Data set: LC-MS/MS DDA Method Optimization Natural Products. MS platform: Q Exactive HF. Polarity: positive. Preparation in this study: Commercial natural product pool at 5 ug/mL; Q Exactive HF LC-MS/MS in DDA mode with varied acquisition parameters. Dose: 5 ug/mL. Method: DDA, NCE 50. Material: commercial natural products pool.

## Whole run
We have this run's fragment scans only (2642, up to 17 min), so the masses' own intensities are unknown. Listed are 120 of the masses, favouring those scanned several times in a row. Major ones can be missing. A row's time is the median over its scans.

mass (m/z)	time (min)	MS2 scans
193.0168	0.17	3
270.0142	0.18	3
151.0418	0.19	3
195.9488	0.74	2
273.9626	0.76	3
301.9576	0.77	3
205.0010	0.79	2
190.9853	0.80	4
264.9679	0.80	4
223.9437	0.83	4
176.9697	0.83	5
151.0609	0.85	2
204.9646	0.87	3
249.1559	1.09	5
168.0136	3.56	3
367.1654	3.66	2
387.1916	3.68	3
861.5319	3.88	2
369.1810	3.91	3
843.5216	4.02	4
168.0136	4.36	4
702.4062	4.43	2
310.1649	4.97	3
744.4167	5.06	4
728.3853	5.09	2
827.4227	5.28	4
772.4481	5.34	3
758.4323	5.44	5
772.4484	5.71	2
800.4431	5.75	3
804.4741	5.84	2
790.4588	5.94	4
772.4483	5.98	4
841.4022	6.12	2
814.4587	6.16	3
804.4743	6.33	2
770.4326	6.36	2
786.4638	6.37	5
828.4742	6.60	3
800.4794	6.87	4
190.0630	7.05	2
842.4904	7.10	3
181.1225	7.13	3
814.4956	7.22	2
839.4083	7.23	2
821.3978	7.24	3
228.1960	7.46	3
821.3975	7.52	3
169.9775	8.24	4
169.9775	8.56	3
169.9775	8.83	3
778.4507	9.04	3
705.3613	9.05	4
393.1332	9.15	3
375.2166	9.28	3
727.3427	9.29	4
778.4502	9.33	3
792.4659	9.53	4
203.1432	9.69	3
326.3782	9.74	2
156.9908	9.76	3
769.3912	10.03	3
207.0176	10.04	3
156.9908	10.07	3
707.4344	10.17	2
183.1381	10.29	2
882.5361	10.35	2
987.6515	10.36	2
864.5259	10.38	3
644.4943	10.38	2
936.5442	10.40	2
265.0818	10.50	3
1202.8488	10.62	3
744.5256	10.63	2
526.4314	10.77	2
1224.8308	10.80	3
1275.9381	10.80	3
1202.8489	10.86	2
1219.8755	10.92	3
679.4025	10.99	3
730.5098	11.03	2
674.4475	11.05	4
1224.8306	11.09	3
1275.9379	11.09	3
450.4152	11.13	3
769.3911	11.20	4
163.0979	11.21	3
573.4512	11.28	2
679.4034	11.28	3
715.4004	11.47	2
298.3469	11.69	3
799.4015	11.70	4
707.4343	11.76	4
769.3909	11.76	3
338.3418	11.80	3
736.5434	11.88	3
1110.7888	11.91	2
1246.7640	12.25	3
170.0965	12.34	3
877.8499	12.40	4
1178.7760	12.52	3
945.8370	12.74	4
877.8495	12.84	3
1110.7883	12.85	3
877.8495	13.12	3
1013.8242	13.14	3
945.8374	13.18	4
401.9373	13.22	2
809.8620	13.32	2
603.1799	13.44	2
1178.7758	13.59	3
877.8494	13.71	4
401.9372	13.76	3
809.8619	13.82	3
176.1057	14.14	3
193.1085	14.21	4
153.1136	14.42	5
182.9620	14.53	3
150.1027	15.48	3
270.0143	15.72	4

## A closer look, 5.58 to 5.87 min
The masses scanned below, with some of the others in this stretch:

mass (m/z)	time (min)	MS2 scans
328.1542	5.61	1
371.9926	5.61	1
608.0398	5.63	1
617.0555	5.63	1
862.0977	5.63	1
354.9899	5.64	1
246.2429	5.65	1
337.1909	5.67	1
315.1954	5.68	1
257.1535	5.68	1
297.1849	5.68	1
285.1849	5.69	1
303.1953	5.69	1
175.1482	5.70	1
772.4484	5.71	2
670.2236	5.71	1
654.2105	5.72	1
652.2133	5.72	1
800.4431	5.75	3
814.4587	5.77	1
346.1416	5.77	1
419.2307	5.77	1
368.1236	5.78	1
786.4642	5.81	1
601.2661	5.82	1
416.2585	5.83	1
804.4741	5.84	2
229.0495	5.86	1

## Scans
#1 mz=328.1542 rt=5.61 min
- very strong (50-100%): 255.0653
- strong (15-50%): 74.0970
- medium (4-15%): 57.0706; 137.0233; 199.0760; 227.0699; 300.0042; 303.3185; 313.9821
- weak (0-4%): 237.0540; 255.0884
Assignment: Composition C19H22NO4+; not identified further. Confidence 0.96.
Fragment ions: 57.0706 = C4H9+; 137.0233 = C7H5O3+; 199.0760 = C13H11O2+; 227.0699 = C14H11O3+; 255.0653 = C15H11O4+

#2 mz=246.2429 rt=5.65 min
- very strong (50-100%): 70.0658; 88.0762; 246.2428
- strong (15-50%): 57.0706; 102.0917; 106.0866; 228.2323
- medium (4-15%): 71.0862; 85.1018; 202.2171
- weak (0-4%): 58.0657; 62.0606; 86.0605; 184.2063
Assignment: Composition C14H32NO2+; not identified further. Confidence 1.00.
Fragment ions: 57.0706 = C4H9+; 71.0862 = C5H11+; 85.1018 = C6H13+; 202.2171 = C12H28NO+; 228.2323 = C14H30NO+; 246.2428 = C14H32NO2+ (precursor)

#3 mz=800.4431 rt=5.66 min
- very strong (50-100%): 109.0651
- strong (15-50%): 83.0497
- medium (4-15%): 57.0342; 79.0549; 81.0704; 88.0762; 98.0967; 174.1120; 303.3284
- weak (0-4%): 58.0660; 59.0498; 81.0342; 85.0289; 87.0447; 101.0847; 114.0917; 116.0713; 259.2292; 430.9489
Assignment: Composition C40H66NO15+; not identified further. Confidence 1.00.
Fragment ions: 57.0342 = C3H5O+; 79.0549 = C6H7+; 81.0704 = C6H9+; 83.0497 = C5H7O+; 88.0762 = C4H10NO+; 98.0967 = C6H12N+; 109.0651 = C7H9O+; 174.1120 = C8H16NO3+

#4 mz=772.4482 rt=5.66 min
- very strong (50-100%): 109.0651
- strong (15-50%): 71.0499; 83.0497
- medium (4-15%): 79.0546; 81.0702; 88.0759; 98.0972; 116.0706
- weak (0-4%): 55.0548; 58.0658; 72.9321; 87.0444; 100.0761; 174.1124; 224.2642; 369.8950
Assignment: Composition C39H66NO14+; not identified further. Confidence 1.00. Class: Organooxygen compounds.
Fragment ions: 71.0499 = C4H7O+; 79.0546 = C6H7+; 81.0702 = C6H9+; 83.0497 = C5H7O+; 88.0759 = C4H10NO+; 98.0972 = C6H12N+; 109.0651 = C7H9O+; 116.0706 = C5H10NO2+

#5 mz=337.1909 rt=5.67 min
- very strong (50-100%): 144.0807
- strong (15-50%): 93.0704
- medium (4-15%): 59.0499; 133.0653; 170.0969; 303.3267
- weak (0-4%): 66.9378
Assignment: Composition C21H25N2O2+; not identified further. Confidence 1.00. Class: Ibogan-type alkaloids.
Fragment ions: 59.0499 = C3H7O+; 93.0704 = C7H9+; 133.0653 = C9H9O+; 144.0807 = C10H10N+; 170.0969 = C12H12N+

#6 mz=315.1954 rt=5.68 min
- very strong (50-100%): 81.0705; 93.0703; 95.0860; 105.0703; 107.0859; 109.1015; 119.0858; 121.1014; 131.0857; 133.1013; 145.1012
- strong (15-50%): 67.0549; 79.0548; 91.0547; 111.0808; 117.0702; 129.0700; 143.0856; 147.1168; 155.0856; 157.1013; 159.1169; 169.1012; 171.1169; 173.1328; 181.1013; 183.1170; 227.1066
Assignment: Composition C20H27O3+; not identified further. Confidence 1.00.
Fragment ions: 67.0549 = C5H7+; 79.0548 = C6H7+; 81.0705 = C6H9+; 91.0547 = C7H7+; 93.0703 = C7H9+; 95.0860 = C7H11+; 105.0703 = C8H9+; 107.0859 = C8H11+; 109.1015 = C8H13+; 111.0808 = C7H11O+; 117.0702 = C9H9+; 119.0858 = C9H11+; 121.1014 = C9H13+; 129.0700 = C10H9+; 131.0857 = C10H11+; 133.1013 = C10H13+; 143.0856 = C11H11+; 145.1012 = C11H13+; 147.1168 = C11H15+; 155.0856 = C12H11+; 157.1013 = C12H13+; 159.1169 = C12H15+; 169.1012 = C13H13+; 171.1169 = C13H15+; 173.1328 = C13H17+; 181.1013 = C14H13+; 183.1170 = C14H15+; 227.1066 = C15H15O2+

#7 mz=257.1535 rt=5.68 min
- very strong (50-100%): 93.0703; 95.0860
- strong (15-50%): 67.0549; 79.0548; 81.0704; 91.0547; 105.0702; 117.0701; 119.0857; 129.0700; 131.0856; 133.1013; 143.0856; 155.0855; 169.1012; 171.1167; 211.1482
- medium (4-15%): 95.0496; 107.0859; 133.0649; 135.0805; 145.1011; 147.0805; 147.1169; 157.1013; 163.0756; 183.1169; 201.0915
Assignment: Composition C17H21O2+; not identified further. Confidence 0.99.
Fragment ions: 67.0549 = C5H7+; 79.0548 = C6H7+; 81.0704 = C6H9+; 91.0547 = C7H7+; 93.0703 = C7H9+; 95.0496 = C6H7O+; 95.0860 = C7H11+; 105.0702 = C8H9+; 107.0859 = C8H11+; 117.0701 = C9H9+; 119.0857 = C9H11+; 129.0700 = C10H9+; 131.0856 = C10H11+; 133.0649 = C9H9O+; 133.1013 = C10H13+; 135.0805 = C9H11O+; 143.0856 = C11H11+; 145.1011 = C11H13+; 147.0805 = C10H11O+; 147.1169 = C11H15+; 155.0855 = C12H11+; 157.1013 = C12H13+; 163.0756 = C10H11O2+; 169.1012 = C13H13+; 171.1167 = C13H15+; 183.1169 = C14H15+; 201.0915 = C13H13O2+; 211.1482 = C16H19+

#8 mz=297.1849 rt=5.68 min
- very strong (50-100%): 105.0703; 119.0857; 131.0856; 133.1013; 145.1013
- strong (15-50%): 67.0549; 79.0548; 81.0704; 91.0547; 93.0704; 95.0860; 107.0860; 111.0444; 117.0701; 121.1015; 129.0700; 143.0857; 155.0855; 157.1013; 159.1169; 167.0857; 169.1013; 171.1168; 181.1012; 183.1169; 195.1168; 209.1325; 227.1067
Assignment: Composition C20H25O2+; not identified further. Confidence 1.00.
Fragment ions: 67.0549 = C5H7+; 79.0548 = C6H7+; 81.0704 = C6H9+; 91.0547 = C7H7+; 93.0704 = C7H9+; 95.0860 = C7H11+; 105.0703 = C8H9+; 107.0860 = C8H11+; 111.0444 = C6H7O2+; 117.0701 = C9H9+; 119.0857 = C9H11+; 121.1015 = C9H13+; 129.0700 = C10H9+; 131.0856 = C10H11+; 133.1013 = C10H13+; 143.0857 = C11H11+; 145.1013 = C11H13+; 155.0855 = C12H11+; 157.1013 = C12H13+; 159.1169 = C12H15+; 167.0857 = C13H11+; 169.1013 = C13H13+; 171.1168 = C13H15+; 181.1012 = C14H13+; 183.1169 = C14H15+; 195.1168 = C15H15+; 209.1325 = C16H17+; 227.1067 = C15H15O2+

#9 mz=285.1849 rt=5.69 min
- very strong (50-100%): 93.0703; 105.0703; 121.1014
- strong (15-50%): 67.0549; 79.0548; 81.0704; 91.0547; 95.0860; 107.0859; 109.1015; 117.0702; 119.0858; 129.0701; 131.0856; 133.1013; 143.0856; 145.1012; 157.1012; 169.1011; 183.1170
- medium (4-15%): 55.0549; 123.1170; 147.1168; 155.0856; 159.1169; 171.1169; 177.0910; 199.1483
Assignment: Composition C19H25O2+; not identified further. Confidence 1.00.
Fragment ions: 55.0549 = C4H7+; 67.0549 = C5H7+; 79.0548 = C6H7+; 81.0704 = C6H9+; 91.0547 = C7H7+; 93.0703 = C7H9+; 95.0860 = C7H11+; 105.0703 = C8H9+; 107.0859 = C8H11+; 109.1015 = C8H13+; 117.0702 = C9H9+; 119.0858 = C9H11+; 121.1014 = C9H13+; 123.1170 = C9H15+; 129.0701 = C10H9+; 131.0856 = C10H11+; 133.1013 = C10H13+; 143.0856 = C11H11+; 145.1012 = C11H13+; 147.1168 = C11H15+; 155.0856 = C12H11+; 157.1012 = C12H13+; 159.1169 = C12H15+; 169.1011 = C13H13+; 171.1169 = C13H15+; 177.0910 = C11H13O2+; 183.1170 = C14H15+; 199.1483 = C15H19+

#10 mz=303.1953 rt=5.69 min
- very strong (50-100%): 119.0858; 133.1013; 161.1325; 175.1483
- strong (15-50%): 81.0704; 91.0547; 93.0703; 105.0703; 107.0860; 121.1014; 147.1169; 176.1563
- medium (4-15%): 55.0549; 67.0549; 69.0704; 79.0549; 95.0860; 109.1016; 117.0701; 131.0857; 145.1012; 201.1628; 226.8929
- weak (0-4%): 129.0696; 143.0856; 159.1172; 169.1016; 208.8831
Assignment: Composition C19H27O3+; not identified further. Confidence 1.00.
Fragment ions: 55.0549 = C4H7+; 67.0549 = C5H7+; 69.0704 = C5H9+; 79.0549 = C6H7+; 81.0704 = C6H9+; 91.0547 = C7H7+; 93.0703 = C7H9+; 95.0860 = C7H11+; 105.0703 = C8H9+; 107.0860 = C8H11+; 109.1016 = C8H13+; 117.0701 = C9H9+; 119.0858 = C9H11+; 121.1014 = C9H13+; 131.0857 = C10H11+; 133.1013 = C10H13+; 145.1012 = C11H13+; 147.1169 = C11H15+; 161.1325 = C12H17+; 175.1483 = C13H19+; 176.1563 = C13H20+•

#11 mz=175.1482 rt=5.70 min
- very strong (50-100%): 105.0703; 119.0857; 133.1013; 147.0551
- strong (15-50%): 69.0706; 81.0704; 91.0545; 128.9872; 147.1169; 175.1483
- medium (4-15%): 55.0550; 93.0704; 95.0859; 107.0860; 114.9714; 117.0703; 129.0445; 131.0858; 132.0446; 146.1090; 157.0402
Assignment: Composition C13H19+; not identified further. Confidence 1.00.
Fragment ions: 55.0550 = C4H7+; 69.0706 = C5H9+; 81.0704 = C6H9+; 91.0545 = C7H7+; 93.0704 = C7H9+; 95.0859 = C7H11+; 105.0703 = C8H9+; 107.0860 = C8H11+; 117.0703 = C9H9+; 119.0857 = C9H11+; 131.0858 = C10H11+; 133.1013 = C10H13+; 147.1169 = C11H15+; 175.1483 = C13H19+ (precursor)
Chance of each structure for C13H20O [M+H-H2O]+: 0.05 Ionone, CC(=O)C=CC1C(C)=CCCC1(C)C; 0.05 C=C(C)C1CC=C(C)C(O)(C=CC)C1; 0.90 something else

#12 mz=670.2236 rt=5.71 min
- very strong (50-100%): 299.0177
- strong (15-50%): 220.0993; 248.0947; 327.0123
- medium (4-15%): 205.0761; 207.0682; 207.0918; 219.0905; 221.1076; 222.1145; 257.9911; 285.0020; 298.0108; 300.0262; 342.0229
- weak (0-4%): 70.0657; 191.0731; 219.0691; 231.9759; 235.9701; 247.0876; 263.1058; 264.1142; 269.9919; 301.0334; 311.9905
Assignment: Tentatively CC(C)CC1C(=O)N2CCCC2C2(O)OC(NC(=O)C3(O)C=C4c5cccc6[nH]c(Br)c(c56)CC4N(C)C3)(C(C)C)C(=O)N12 or a related isomer (C32H40BrN5O6, [M+H]+). Confidence 0.51.
Fragment ions: 205.0761 = C14H9N2+; 207.0918 = C14H11N2+; 220.0993 = C15H12N2+•; 221.1076 = C15H13N2+; 248.0947 = C16H12N2O+•
Chance of each structure for C32H40BrN5O6 [M+H]+: 0.24 CC(C)CC1C(=O)N2CCCC2C2(O)OC(NC(=O)C3(O)C=C4c5cccc6[nH]c(Br)c(c56)CC4N(C)C3)(C(C)C)C(=O)N12; 0.12 CC(C)CC1C(=O)N2CCCC2C2(O)OC(NC(=O)C3C=C4c5cccc6[nH]c(Br)c(c56)CC4[N+](C)([O-])C3)(C(C)C)C(=O)N12; 0.05 CC(C)CC1C(=O)N2C(O)CCC2C2(O)OC(NC(=O)C3C=C4c5cccc6[nH]c(Br)c(c56)CC4N(C)C3)(C(C)C)C(=O)N12; 0.04 CC(C)CC1C(=O)N2CCCC2C2(OO)OC(NC(=O)C3C=C4c5cccc6[nH]c(Br)c(c56)CC4N(C)C3)(C(C)C)C(=O)N12; 0.04 CCC(C)C1C(=O)N2CCCC2C2(O)OC(NC(=O)C3(O)C=C4c5cccc6[nH]c(Br)c(c56)CC4N(C)C3)(C(C)C)C(=O)N12 (in silico); 0.51 something else

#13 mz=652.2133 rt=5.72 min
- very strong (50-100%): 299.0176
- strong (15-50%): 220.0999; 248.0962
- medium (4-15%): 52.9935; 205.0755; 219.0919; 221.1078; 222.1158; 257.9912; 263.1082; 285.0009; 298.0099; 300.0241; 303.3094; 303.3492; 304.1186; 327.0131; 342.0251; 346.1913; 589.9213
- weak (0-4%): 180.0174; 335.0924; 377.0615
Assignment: Comes out with scan 12, and together they fit one molecule, C32H40BrN5O6, as [M+H]+ there and [M+H-H2O]+ here. That would make the ion C32H39BrN5O5+.
Fragment ions: 219.0919 = C15H11N2+; 220.0999 = C15H12N2+•; 221.1078 = C15H13N2+; 222.1158 = C15H14N2+•; 257.9912 = C13H9BrN+; 263.1082 = C18H15O2+; 299.0176 = C15H12BrN2+; 300.0241 = C12H15BrNO3+; 304.1186 = C16H18NO5+; 327.0131 = C16H12BrN2O+; 342.0251 = C16H13BrN3O+; 346.1913 = C22H24N3O+

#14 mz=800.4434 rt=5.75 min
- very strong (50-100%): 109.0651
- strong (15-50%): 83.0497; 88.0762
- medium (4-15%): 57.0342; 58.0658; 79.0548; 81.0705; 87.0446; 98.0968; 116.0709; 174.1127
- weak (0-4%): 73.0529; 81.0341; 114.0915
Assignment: Composition C40H66NO15+; not identified further. Confidence 1.00.
Fragment ions: 57.0342 = C3H5O+; 58.0658 = C3H8N+; 79.0548 = C6H7+; 81.0705 = C6H9+; 83.0497 = C5H7O+; 87.0446 = C4H7O2+; 88.0762 = C4H10NO+; 98.0968 = C6H12N+; 109.0651 = C7H9O+; 116.0709 = C5H10NO2+; 174.1127 = C8H16NO3+

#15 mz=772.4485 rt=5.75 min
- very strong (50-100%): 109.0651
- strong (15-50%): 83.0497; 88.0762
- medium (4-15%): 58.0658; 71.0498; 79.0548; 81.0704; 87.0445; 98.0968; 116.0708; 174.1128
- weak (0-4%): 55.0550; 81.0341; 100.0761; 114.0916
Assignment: Composition C39H66NO14+; not identified further. Confidence 1.00.
Fragment ions: 58.0658 = C3H8N+; 71.0498 = C4H7O+; 79.0548 = C6H7+; 81.0704 = C6H9+; 83.0497 = C5H7O+; 87.0445 = C4H7O2+; 88.0762 = C4H10NO+; 98.0968 = C6H12N+; 109.0651 = C7H9O+; 116.0708 = C5H10NO2+; 174.1128 = C8H16NO3+

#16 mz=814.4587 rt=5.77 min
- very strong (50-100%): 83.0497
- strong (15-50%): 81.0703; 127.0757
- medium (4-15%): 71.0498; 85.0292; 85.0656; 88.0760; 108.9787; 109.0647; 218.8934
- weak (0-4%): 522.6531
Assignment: C41H67NO15, [M+H]+: midecamycin or an isomer (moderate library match). C1(OC2C(C)OC(OC3C(CC=O)CC(C)C(O)C=CC=CCC(C)OC(=O)CC(OC(=O)CC)C3OC)C(O)C2N(C)C)CC(C)(O)C(OC(=O)CC)C(C)O1.
Fragment ions: 71.0498 = C4H7O+; 81.0703 = C6H9+; 83.0497 = C5H7O+; 85.0292 = C4H5O2+; 85.0656 = C5H9O+; 88.0760 = C4H10NO+; 109.0647 = C7H9O+; 127.0757 = C7H11O2+

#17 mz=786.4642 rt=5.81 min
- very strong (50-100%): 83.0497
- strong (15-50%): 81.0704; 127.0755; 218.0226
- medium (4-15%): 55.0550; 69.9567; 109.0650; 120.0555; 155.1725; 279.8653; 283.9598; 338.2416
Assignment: Composition C40H68NO14+; not identified further. Confidence 0.98.
Fragment ions: 55.0550 = C4H7+; 81.0704 = C6H9+; 83.0497 = C5H7O+; 109.0650 = C7H9O+; 127.0755 = C7H11O2+

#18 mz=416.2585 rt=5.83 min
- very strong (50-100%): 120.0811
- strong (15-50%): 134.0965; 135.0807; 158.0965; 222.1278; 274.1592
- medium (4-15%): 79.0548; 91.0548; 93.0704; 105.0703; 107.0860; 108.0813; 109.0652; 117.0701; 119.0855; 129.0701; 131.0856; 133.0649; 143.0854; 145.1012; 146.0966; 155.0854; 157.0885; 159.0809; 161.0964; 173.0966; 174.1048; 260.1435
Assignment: Composition C28H34NO2+; not identified further. Confidence 1.00. Class: Steroids and steroid derivatives.
Fragment ions: 79.0548 = C6H7+; 91.0548 = C7H7+; 93.0704 = C7H9+; 105.0703 = C8H9+; 107.0860 = C8H11+; 108.0813 = C7H10N+; 109.0652 = C7H9O+; 117.0701 = C9H9+; 119.0855 = C9H11+; 120.0811 = C8H10N+; 129.0701 = C10H9+; 131.0856 = C10H11+; 133.0649 = C9H9O+; 134.0965 = C9H12N+; 135.0807 = C9H11O+; 143.0854 = C11H11+; 145.1012 = C11H13+; 146.0966 = C10H12N+; 155.0854 = C12H11+; 158.0965 = C11H12N+; 159.0809 = C11H11O+; 161.0964 = C11H13O+; 173.0966 = C12H13O+; 222.1278 = C16H16N+; 260.1435 = C19H18N+; 274.1592 = C20H20N+

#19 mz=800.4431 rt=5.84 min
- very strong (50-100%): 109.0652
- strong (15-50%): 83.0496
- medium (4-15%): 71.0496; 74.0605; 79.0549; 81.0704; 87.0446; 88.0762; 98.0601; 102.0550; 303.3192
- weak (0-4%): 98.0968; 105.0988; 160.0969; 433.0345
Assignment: Composition C40H66NO15+; not identified further. Confidence 1.00.
Fragment ions: 71.0496 = C4H7O+; 74.0605 = C3H8NO+; 79.0549 = C6H7+; 81.0704 = C6H9+; 83.0496 = C5H7O+; 87.0446 = C4H7O2+; 88.0762 = C4H10NO+; 98.0601 = C5H8NO+; 102.0550 = C4H8NO2+; 109.0652 = C7H9O+

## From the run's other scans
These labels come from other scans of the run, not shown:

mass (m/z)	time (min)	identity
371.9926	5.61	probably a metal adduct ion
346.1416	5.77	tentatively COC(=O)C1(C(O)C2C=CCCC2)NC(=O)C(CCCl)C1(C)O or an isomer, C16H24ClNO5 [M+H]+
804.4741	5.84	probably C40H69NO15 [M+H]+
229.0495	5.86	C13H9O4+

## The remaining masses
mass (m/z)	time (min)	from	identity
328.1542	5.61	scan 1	C19H22NO4+
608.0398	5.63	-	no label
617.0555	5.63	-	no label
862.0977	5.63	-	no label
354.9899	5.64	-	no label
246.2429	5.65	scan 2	C14H32NO2+
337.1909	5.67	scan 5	C21H25N2O2+
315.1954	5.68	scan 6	C20H27O3+
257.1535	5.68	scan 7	C17H21O2+
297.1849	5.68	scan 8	C20H25O2+
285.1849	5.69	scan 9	C19H25O2+
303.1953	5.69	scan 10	C19H27O3+
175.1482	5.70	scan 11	C13H19+
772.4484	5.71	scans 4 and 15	C39H66NO14+
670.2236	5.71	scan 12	tentatively CC(C)CC1C(=O)N2CCCC2C2(O)OC(NC(=O)C3(O)C=C4c5cccc6[nH]c(Br)c(c56)CC4N(C)C3)(C(C)C)C(=O)N12 or an isomer, C32H40BrN5O6 [M+H]+
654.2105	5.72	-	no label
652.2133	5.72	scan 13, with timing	probably [M+H-H2O]+ of the molecule that gives 670.2236 (C32H40BrN5O6)
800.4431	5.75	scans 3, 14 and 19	C40H66NO15+
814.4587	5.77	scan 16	tentatively midecamycin or an isomer, C41H67NO15 [M+H]+
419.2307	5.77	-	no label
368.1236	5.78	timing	probably [M+Na]+ of the molecule that gives 346.1416 (tentatively COC(=O)C1(C(O)C2C=CCCC2)NC(=O)C(CCCl)C1(C)O or an isomer)
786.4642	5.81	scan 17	C40H68NO14+
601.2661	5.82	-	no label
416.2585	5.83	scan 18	C28H34NO2+

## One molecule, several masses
- At 5.71 min, 2 masses probably come from one molecule, tentatively CC(C)CC1C(=O)N2CCCC2C2(O)OC(NC(=O)C3(O)C=C4c5cccc6[nH]c(Br)c(c56)CC4N(C)C3)(C(C)C)C(=O)N12 or an isomer (C32H40BrN5O6): 670.2236 [M+H]+ and 652.2133 [M+H-H2O]+.
- At 5.77 min, 2 masses probably come from one molecule, tentatively COC(=O)C1(C(O)C2C=CCCC2)NC(=O)C(CCCl)C1(C)O or an isomer (C16H24ClNO5): 346.1416 [M+H]+ and 368.1236 [M+Na]+.